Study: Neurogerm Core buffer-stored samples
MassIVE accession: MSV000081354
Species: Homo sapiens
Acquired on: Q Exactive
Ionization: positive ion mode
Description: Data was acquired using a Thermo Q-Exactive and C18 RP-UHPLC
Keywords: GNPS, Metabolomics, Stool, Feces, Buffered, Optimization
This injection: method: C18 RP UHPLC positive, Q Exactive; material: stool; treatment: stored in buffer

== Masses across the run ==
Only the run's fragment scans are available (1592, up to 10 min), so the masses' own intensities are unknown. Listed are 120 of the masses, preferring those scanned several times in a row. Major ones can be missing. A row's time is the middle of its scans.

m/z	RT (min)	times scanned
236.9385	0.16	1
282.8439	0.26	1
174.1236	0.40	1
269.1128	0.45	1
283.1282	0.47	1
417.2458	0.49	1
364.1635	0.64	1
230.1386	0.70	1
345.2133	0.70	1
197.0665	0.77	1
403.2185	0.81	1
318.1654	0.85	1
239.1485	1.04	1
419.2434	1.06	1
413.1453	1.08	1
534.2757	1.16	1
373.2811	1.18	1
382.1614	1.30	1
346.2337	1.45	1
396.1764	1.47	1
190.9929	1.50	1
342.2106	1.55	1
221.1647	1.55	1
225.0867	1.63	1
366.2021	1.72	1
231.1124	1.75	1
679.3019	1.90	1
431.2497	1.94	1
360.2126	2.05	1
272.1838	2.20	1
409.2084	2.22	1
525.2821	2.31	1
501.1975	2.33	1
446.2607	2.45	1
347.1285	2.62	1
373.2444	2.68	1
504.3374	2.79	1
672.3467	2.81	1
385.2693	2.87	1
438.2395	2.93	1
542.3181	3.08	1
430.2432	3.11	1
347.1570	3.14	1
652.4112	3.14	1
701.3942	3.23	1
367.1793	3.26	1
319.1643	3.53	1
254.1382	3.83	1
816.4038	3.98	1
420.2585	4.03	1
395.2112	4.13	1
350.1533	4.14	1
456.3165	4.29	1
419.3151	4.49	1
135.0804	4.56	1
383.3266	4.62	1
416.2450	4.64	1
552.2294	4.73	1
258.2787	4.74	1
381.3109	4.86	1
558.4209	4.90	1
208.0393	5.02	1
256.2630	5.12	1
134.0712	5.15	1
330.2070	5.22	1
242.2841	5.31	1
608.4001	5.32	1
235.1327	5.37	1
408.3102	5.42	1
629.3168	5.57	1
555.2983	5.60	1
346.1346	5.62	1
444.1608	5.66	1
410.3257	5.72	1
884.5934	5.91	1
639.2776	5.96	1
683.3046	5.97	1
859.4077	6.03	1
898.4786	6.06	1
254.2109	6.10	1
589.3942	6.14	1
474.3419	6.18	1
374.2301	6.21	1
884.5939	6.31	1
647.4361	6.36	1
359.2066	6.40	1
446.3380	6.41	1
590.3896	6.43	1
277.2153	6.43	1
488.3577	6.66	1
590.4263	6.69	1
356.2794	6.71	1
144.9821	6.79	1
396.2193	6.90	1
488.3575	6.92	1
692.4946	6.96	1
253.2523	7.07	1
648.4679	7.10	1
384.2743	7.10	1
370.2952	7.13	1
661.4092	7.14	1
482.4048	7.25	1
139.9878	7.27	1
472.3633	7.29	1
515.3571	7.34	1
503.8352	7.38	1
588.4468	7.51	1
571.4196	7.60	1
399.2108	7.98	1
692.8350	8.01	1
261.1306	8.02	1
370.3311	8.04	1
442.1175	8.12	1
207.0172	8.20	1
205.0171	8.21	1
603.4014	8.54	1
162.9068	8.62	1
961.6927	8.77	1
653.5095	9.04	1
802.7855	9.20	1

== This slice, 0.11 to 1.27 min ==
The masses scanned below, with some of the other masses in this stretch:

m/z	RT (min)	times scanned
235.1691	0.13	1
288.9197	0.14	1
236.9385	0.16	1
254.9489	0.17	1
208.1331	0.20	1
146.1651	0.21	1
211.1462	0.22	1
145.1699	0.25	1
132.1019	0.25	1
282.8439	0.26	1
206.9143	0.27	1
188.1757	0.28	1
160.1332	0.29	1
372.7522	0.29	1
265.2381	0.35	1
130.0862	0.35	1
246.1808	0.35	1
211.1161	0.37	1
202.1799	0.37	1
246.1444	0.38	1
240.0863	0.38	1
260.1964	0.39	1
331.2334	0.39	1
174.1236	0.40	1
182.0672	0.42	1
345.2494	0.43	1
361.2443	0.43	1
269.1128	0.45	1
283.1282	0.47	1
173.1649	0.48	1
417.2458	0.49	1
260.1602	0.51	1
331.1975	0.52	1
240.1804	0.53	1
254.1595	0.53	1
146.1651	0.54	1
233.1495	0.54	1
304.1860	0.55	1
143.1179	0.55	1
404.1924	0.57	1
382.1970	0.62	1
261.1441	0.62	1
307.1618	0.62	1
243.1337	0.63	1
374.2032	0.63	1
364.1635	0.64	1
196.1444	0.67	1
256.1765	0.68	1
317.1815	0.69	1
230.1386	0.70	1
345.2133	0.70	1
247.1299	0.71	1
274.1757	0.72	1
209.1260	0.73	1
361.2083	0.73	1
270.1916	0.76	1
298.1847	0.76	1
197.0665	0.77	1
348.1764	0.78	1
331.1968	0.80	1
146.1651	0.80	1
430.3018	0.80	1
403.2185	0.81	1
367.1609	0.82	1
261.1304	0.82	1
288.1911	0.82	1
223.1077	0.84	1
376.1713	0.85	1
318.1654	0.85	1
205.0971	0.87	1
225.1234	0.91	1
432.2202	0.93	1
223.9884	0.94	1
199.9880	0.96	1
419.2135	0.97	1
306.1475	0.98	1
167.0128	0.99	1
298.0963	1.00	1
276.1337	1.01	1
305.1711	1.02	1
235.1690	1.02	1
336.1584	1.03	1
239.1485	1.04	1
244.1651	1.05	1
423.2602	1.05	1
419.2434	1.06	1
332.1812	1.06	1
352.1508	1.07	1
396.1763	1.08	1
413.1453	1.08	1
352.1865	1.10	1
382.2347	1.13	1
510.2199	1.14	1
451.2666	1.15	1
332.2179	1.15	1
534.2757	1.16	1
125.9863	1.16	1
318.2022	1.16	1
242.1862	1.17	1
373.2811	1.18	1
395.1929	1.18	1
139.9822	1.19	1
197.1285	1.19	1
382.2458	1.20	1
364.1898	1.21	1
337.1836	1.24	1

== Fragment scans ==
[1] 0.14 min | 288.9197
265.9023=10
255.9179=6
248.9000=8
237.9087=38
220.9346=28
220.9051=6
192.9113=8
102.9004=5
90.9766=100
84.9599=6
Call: Reads as inorganic or metal-containing ion. Estimated probability 0.80.

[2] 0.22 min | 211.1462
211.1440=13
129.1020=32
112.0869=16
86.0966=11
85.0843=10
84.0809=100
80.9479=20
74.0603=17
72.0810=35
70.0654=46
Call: Low-mass fragments fit 86.0966 C5H12N+, 84.0809 C5H10N+, 74.0603 C3H8NO+, 72.0810 C4H10N+, 70.0654 C4H8N+.

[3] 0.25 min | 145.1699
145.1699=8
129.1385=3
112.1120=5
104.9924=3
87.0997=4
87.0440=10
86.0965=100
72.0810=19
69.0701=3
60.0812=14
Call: The ion is C8H21N2+. Estimated probability 0.99.
Possible structures for C8H21N2 [M]+ (probability): 45% C[N+](C)(C)CCCCCN; 55% something else

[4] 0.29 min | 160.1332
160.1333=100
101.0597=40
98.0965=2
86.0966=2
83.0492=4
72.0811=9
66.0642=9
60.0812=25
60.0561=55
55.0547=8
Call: The ion is C8H18NO2+. Estimated probability 0.99.

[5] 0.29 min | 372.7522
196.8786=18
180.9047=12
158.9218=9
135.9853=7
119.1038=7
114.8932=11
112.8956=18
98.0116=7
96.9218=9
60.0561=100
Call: Reads as inorganic or metal-containing ion. Estimated probability 0.65.

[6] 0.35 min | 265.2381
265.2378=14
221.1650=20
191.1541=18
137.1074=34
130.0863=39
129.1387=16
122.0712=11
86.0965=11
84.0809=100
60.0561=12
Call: Low-mass fragments fit 137.1074 C8H13N2+, 129.1387 C7H17N2+, 122.0712 C6H8N3+, 86.0965 C5H12N+, 84.0809 C5H10N+.

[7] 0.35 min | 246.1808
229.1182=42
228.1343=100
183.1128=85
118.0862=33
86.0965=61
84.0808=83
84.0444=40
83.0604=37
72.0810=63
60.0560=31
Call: Fragments: 183.1128 C9H15N2O2+, 84.0808 C5H10N+. C11H24N3O3+; most likely C11H23N3O3 as [M+H]+. No structure assigned. Estimated probability 0.83.

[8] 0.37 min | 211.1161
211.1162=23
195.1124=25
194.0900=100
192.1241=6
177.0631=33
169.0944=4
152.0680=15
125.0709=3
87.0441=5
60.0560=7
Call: Candidate ion formulas, none certain: C7H16N4NaO2+ 0.39. Precursor loses NH3 to 194.0900.

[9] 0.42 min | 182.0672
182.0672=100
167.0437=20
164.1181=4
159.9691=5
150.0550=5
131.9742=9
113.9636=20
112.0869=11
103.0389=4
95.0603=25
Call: C6H8N5O2+; most likely C6H7N5O2 as [M+H]+. No structure assigned.

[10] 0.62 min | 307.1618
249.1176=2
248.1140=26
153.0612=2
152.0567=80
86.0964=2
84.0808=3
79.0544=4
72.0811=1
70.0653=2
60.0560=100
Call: Ion formula probably C14H24N2NaO4+. Another ion of the same compound would help confirm this. Estimated probability 0.62.

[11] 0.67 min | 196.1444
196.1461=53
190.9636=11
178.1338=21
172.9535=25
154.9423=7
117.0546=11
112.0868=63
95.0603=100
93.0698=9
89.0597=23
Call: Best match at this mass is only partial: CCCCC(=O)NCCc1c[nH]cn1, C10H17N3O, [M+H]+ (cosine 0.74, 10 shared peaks). Candidate ion formulas, none certain: C10H18N3O+ 0.84. If right, neutral C10H17N3O, [M+H]+. Precursor loses H2O to 178.1338. Low-mass fragments fit 112.0868 C5H10N3+, 95.0603 C5H7N2+, 93.0698 C7H9+.

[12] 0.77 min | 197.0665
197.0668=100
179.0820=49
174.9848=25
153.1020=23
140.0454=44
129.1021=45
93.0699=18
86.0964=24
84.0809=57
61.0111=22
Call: The ion is C7H9N4O3+. This scan alone may not settle the call. Much of the strong signal is not assigned to this ion.

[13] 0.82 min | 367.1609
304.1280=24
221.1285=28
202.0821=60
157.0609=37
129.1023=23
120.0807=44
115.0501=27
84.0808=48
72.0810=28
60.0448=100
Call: Assigned ions: 202.0821 C7H12N3O4+, 60.0448 C2H6NO+. Tentatively Ser-Asn-Phe, NC(=O)CC(NC(=O)C(N)CO)C(=O)NC(Cc1ccccc1)C(=O)O or a related isomer (C16H22N4O6, [M+H]+). Estimated probability 0.54.

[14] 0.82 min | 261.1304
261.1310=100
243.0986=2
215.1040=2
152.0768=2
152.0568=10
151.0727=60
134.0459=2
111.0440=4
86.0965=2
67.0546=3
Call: Likely pentaethylene glycol, OCCOCCOCCOCCOCCO (C10H22O6, [M+Na]+). Another ion of the same compound would help confirm this. Estimated probability 0.83.

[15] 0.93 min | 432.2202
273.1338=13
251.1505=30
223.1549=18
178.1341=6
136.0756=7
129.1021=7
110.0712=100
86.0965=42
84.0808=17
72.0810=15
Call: Low-mass fragments fit 129.1021 C6H13N2O+, 110.0712 C5H8N3+, 86.0965 C5H12N+, 84.0808 C5H10N+, 72.0810 C4H10N+.

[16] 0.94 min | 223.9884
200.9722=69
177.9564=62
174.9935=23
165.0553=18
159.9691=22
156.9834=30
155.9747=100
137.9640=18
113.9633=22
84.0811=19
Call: Reads as inorganic or metal-containing ion. Estimated probability 0.80.

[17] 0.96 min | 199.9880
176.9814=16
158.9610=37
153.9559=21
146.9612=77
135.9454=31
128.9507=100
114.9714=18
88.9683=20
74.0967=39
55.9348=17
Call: Reads as inorganic or metal-containing ion. Estimated probability 0.80.

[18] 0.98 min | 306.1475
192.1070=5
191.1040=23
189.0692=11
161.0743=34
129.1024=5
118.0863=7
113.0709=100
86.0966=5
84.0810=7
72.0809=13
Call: Tentatively Gly-Met-Val, CSCCC(NC(=O)CN)C(=O)NC(C(=O)O)C(C)C or a related isomer (C12H23N3O4S, [M+H]+). Estimated probability 0.54.

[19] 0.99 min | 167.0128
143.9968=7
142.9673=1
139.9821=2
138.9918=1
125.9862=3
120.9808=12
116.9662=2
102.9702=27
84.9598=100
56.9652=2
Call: Reads as inorganic or metal-containing ion. Estimated probability 0.80.

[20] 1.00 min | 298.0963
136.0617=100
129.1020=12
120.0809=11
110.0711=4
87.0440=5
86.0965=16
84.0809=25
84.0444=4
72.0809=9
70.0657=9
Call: Fragment formulas: 136.0617 C5H6N5+, 84.0809 C5H10N+. Likely 5'-methylthioadenosine, CSCC1OC(n2cnc3c(N)ncnc32)C(O)C1O (C11H15N5O3S, [M+H]+). Estimated probability 0.86. Likely class: 5'-deoxyribonucleosides.
Possible structures for C11H15N5O3S [M+H]+ (probability): 86% 5'-methylthioadenosine, CSCC1OC(n2cnc3c(N)ncnc32)C(O)C1O; 14% something else

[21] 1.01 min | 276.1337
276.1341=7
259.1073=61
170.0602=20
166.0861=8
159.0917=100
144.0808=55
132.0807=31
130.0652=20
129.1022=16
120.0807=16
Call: [M+H]+ of C14H17N3O3; probably tryptophylalanine, CC(NC(=O)C(N)Cc1c[nH]c2ccccc12)C(=O)O or a near isomer. Estimated probability 0.75. Likely class: Carboxylic acids and derivatives.

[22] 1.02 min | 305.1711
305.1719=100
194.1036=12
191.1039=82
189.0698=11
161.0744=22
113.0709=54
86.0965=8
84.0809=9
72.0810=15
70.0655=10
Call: Ion formula probably C13H25N2O6+. This scan alone may not settle the call.

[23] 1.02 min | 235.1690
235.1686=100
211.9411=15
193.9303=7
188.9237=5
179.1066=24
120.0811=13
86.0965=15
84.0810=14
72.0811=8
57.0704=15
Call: Precursor loses C4H8 to 179.1066. Low-mass fragments fit 86.0965 C5H12N+, 84.0810 C5H10N+, 72.0811 C4H10N+, 57.0704 C4H9+.

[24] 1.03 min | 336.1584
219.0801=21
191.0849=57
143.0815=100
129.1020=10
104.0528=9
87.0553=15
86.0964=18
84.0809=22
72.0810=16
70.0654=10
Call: Tentatively Ser-Met-Val, CSCCC(NC(=O)C(N)CO)C(=O)NC(C(=O)O)C(C)C or a related isomer (C13H25N3O5S, [M+H]+). Estimated probability 0.51.
Possible structures for C13H25N3O5S [M+H]+ (probability): 42% Ser-Met-Val, CSCCC(NC(=O)C(N)CO)C(=O)NC(C(=O)O)C(C)C; 58% something else

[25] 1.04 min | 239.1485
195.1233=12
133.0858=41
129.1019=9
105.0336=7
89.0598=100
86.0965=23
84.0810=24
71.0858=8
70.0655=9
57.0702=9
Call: Low-mass fragments fit 133.0858 C6H13O3+, 89.0598 C4H9O2+, 86.0965 C5H12N+, 84.0810 C5H10N+, 57.0702 C4H9+.

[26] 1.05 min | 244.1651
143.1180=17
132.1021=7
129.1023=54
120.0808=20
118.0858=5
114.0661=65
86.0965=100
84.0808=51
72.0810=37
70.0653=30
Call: C11H22N3O3+; most likely C11H21N3O3 as [M+H]+. No structure assigned. Estimated probability 0.82.

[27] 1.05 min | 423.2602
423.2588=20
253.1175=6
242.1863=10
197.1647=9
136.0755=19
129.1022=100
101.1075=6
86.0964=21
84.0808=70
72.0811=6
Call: Tentatively Lys-Leu-Tyr, CC(C)CC(NC(=O)C(N)CCCCN)C(=O)NC(Cc1ccc(O)cc1)C(=O)O or a related isomer (C21H34N4O5, [M+H]+). Estimated probability 0.53.
Possible structures for C21H34N4O5 [M+H]+ (probability): 24% Lys-Leu-Tyr, CC(C)CC(NC(=O)C(N)CCCCN)C(=O)NC(Cc1ccc(O)cc1)C(=O)O; 13% Lys-Ile-Tyr, CCC(C)C(NC(=O)C(N)CCCCN)C(=O)NC(Cc1ccc(O)cc1)C(=O)O; 11% Leu-Lys-Tyr, CC(C)CC(N)C(=O)NC(CCCCN)C(=O)NC(Cc1ccc(O)cc1)C(=O)O; 52% something else

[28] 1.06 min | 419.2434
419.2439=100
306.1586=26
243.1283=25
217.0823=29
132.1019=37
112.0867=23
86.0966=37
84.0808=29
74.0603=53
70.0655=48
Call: Candidate ion formulas, none certain: C17H35N6O4S+ 0.17. Low-mass fragments fit 132.1019 C6H14NO2+, 86.0966 C5H12N+, 84.0808 C5H10N+, 74.0603 C3H8NO+, 70.0655 C4H8N+.

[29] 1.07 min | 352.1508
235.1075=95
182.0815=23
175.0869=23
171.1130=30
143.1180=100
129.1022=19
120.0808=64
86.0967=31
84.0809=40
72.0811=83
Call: C16H22N3O6+; most likely C16H21N3O6 as [M+H]+. No structure assigned. This scan alone may not settle the call. Estimated probability 0.72.
Possible structures for C16H21N3O6 [M+H]+ (probability): 46% Asp-Phe-Ala, CC(NC(=O)C(Cc1ccccc1)NC(=O)C(N)CC(=O)O)C(=O)O; 54% something else

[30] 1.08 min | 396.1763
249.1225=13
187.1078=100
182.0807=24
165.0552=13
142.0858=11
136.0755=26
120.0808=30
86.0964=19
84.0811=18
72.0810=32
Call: Peaks explained: 187.1078 C8H15N2O3+, 136.0755 C8H10NO+, 120.0808 C8H10N+, 72.0810 C4H10N+. Tentatively Asp-Val-Tyr, CC(C)C(NC(=O)C(N)CC(=O)O)C(=O)NC(Cc1ccc(O)cc1)C(=O)O or a related isomer (C18H25N3O7, [M+H]+). Estimated probability 0.60. Likely class: Polypeptides.

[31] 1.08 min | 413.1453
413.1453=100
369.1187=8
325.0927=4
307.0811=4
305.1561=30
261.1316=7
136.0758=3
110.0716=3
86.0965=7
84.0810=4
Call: Low-mass fragments fit 136.0758 C8H10NO+, 86.0965 C5H12N+, 84.0810 C5H10N+.

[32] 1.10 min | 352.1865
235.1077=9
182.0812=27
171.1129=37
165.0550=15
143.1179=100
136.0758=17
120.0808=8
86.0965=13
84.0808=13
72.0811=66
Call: Fragments: 182.0812 C9H12NO3+, 171.1129 C8H15N2O2+, 165.0550 C9H9O3+, 143.1179 C7H15N2O+, 136.0758 C8H10NO+, 72.0811 C4H10N+. Tentatively Ala-Val-Tyr, CC(N)C(=O)NC(C(=O)NC(Cc1ccc(O)cc1)C(=O)O)C(C)C or a related isomer (C17H25N3O5, [M+H]+). Estimated probability 0.50.

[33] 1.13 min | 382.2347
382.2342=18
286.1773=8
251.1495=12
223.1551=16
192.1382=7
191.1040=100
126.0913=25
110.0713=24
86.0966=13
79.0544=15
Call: Low-mass fragments fit 126.0913 C7H12NO+, 110.0713 C5H8N3+, 86.0966 C5H12N+, 79.0544 C6H7+.

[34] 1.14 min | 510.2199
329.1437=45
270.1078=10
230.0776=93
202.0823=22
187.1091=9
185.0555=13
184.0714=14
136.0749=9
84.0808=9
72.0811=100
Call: Low-mass fragments fit 84.0808 C5H10N+, 72.0811 C4H10N+.

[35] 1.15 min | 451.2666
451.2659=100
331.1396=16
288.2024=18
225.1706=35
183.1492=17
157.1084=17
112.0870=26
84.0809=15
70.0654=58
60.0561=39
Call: Peaks explained: 225.1706 C11H21N4O+, 70.0654 C4H8N+. C21H35N6O5+; most likely C21H34N6O5 as [M+H]+. No structure assigned. Estimated probability 0.97.
Possible structures for C21H34N6O5 [M+H]+ (probability): 16% arginyl-isoleucyl-tyrosine, CCC(C)C(NC(=O)C(N)CCCNC(=N)N)C(=O)NC(Cc1ccc(O)cc1)C(=O)O; 9% Arg-Leu-Tyr, CC(C)CC(NC(=O)C(N)CCCN=C(N)N)C(=O)NC(Cc1ccc(O)cc1)C(=O)O; 75% something else

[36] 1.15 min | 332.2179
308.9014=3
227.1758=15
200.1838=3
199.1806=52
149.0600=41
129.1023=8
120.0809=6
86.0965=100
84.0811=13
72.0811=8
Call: Assigned product ions: 227.1758 C12H23N2O2+, 199.1806 C11H23N2O+, 149.0600 C9H9O2+, 86.0965 C5H12N+. C15H30N3O5+; most likely C15H29N3O5 as [M+H]+. No structure assigned. Estimated probability 0.94.
Possible structures for C15H29N3O5 [M+H]+ (probability): 15% Leu-Leu-Ser, CC(C)CC(N)C(=O)NC(CC(C)C)C(=O)NC(CO)C(=O)O; 7% Ile-Leu-Ser, CCC(C)C(N)C(=O)NC(CC(C)C)C(=O)NC(CO)C(=O)O; 6% Leu-Ile-Ser, CCC(C)C(NC(=O)C(N)CC(C)C)C(=O)NC(CO)C(=O)O; 72% something else

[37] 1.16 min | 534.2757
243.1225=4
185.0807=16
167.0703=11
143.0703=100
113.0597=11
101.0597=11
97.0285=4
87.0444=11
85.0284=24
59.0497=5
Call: Fragment formulas: 185.0807 C9H13O4+, 143.0703 C7H11O3+, 113.0597 C6H9O2+, 101.0597 C5H9O2+, 87.0444 C4H7O2+, 85.0284 C4H5O2+. Ion formula probably C21H44NO14+. Estimated probability 0.66.

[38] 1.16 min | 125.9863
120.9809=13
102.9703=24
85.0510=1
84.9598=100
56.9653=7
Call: Reads as calcium adduct ion (CaC3H4NO2+). Estimated probability 0.65.

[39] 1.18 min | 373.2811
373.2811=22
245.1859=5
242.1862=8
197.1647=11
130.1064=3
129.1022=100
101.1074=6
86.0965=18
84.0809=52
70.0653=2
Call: Tentatively Leu-Lys-Leu, CC(C)CC(N)C(=O)NC(CCCCN)C(=O)NC(CC(C)C)C(=O)O or a related isomer (C18H36N4O4, [M+H]+). Estimated probability 0.52.

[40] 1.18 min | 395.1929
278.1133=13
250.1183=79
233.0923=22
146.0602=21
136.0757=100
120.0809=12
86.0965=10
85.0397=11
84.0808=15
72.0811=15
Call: Peaks explained: 250.1183 C12H16N3O3+, 233.0923 C12H13N2O3+, 146.0602 C9H8NO+, 136.0757 C8H10NO+, 84.0808 C5H10N+, 72.0811 C4H10N+. Tentatively Asn-Tyr-Val, CC(C)C(NC(=O)C(Cc1ccc(O)cc1)NC(=O)C(N)CC(N)=O)C(=O)O or a related isomer (C18H26N4O6, [M+H]+). Estimated probability 0.61.

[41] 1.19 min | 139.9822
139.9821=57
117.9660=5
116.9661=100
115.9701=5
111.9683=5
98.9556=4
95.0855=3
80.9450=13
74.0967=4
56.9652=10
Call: Reads as inorganic or metal-containing ion. This scan alone may not settle the call. Estimated probability 0.78.

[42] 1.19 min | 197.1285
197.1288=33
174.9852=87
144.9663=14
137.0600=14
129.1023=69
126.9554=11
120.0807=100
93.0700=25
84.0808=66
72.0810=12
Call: C10H17N2O2+; most likely C10H13NO2 as [M+NH4]+. No structure assigned. Estimated probability 0.73.
Possible structures for C10H13NO2 [M+NH4]+ (probability): 10% Methyl l-phenylalaninate, COC(=O)C(N)Cc1ccccc1; 90% something else

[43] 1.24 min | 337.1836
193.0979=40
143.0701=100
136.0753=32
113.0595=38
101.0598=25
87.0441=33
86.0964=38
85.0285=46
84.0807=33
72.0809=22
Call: Low-mass fragments fit 143.0701 C7H11O3+, 113.0595 C6H9O2+, 86.0964 C5H12N+, 85.0285 C4H5O2+, 84.0807 C5H10N+.

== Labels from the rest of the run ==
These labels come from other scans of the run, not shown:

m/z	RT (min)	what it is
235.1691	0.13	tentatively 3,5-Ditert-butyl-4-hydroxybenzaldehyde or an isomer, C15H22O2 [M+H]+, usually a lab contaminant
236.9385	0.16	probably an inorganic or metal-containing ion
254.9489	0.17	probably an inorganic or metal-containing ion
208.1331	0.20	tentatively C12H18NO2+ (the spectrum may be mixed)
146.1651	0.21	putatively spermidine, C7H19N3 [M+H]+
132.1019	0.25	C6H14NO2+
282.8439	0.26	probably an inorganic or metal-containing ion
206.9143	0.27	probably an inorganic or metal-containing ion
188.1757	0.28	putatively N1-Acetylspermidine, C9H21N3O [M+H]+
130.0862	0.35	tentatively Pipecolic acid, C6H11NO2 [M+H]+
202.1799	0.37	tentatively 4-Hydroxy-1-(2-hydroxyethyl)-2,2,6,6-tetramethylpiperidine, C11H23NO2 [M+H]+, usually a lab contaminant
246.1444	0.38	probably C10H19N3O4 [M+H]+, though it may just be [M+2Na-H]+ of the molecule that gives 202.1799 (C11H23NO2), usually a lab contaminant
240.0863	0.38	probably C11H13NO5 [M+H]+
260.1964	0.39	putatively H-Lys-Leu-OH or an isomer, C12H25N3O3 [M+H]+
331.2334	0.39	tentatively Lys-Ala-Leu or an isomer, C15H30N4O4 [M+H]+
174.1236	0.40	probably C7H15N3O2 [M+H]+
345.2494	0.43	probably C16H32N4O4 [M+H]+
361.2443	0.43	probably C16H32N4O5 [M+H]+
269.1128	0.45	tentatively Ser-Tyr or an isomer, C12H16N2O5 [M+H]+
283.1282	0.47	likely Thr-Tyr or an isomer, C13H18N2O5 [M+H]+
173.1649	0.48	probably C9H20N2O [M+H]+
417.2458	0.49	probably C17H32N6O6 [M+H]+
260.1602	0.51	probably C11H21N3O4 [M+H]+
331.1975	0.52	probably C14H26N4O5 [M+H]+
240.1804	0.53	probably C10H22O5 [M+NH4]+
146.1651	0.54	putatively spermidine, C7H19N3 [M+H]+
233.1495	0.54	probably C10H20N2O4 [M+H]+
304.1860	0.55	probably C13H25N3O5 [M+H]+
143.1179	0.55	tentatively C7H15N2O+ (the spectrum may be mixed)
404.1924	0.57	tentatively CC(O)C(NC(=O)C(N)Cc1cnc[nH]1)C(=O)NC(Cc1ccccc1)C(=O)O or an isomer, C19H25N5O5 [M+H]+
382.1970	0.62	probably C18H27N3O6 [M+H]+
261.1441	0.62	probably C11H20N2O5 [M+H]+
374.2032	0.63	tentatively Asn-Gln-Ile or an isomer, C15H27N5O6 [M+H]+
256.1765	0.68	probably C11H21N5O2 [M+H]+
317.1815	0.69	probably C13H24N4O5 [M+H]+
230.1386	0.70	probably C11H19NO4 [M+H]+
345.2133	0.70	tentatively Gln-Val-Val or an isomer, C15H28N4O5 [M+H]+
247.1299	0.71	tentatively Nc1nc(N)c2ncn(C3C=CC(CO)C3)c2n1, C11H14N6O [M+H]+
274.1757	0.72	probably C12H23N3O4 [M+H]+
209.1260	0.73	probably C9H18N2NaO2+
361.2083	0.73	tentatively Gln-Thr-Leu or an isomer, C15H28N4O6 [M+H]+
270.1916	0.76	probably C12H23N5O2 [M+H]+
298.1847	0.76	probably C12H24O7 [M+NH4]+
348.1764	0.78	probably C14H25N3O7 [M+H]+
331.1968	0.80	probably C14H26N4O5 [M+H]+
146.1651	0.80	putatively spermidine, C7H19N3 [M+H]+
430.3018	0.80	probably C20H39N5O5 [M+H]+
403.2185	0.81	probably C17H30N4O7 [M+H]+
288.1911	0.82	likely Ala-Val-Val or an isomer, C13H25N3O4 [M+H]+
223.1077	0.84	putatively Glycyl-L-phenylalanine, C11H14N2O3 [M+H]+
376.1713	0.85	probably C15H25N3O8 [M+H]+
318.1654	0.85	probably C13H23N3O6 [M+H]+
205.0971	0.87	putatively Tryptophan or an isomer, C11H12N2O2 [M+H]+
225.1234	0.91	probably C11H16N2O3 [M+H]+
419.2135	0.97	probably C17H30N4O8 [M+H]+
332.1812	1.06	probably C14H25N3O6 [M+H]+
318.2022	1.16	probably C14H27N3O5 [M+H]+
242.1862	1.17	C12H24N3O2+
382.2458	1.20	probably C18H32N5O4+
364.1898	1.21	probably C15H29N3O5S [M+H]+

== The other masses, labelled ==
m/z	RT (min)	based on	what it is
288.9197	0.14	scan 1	probably an inorganic or metal-containing ion
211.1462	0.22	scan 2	unknown
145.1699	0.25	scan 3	C8H21N2+
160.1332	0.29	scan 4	C8H18NO2+
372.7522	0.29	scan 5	probably an inorganic or metal-containing ion
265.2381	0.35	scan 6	unknown
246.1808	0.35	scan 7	probably C11H23N3O3 [M+H]+
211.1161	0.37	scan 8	unknown
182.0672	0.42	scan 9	probably C6H7N5O2 [M+H]+
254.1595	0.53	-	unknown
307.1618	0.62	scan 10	tentatively C14H24N2NaO4+
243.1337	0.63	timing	probably [M+H-H2O]+ of the molecule that gives 261.1441 (C11H20N2O5)
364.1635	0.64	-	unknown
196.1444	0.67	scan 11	unknown
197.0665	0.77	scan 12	probably C7H9N4O3+ (the spectrum may be mixed)
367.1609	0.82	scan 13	tentatively Ser-Asn-Phe or an isomer, C16H22N4O6 [M+H]+
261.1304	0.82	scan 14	likely pentaethylene glycol, C10H22O6 [M+Na]+, usually a lab contaminant
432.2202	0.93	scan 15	unknown
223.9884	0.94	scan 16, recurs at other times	probably an inorganic or metal-containing ion (perhaps background, or a peak's tail)
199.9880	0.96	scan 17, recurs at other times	probably an inorganic or metal-containing ion (perhaps background, or a peak's tail)
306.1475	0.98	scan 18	tentatively Gly-Met-Val or an isomer, C12H23N3O4S [M+H]+
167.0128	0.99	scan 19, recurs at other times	probably an inorganic or metal-containing ion (perhaps background, or a peak's tail)
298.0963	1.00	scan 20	likely 5'-methylthioadenosine, C11H15N5O3S [M+H]+
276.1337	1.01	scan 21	likely tryptophylalanine or an isomer, C14H17N3O3 [M+H]+
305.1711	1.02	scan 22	tentatively C13H25N2O6+
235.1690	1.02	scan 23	unknown
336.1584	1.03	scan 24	tentatively Ser-Met-Val or an isomer, C13H25N3O5S [M+H]+
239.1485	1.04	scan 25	unknown
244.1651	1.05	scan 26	probably C11H21N3O3 [M+H]+
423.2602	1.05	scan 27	tentatively Lys-Leu-Tyr or an isomer, C21H34N4O5 [M+H]+
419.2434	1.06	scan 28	unknown
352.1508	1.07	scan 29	probably C16H21N3O6 [M+H]+
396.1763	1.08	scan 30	tentatively Asp-Val-Tyr or an isomer, C18H25N3O7 [M+H]+
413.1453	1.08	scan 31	unknown
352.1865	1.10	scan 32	tentatively Ala-Val-Tyr or an isomer, C17H25N3O5 [M+H]+
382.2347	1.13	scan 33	unknown
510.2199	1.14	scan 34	unknown
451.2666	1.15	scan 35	probably C21H34N6O5 [M+H]+
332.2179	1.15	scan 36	probably C15H29N3O5 [M+H]+
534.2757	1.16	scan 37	tentatively C21H44NO14+
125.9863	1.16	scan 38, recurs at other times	probably a calcium adduct ion (perhaps background, or a peak's tail)
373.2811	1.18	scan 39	tentatively Leu-Lys-Leu or an isomer, C18H36N4O4 [M+H]+
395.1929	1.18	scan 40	tentatively Asn-Tyr-Val or an isomer, C18H26N4O6 [M+H]+
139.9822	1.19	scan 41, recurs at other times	probably an inorganic or metal-containing ion (perhaps background, or a peak's tail)
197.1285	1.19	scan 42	probably C10H13NO2 [M+NH4]+
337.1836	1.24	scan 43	unknown

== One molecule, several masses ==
- At 0.62 min, 2 masses probably come from one molecule, C11H20N2O5: 261.1441 [M+H]+ and 243.1337 [M+H-H2O]+.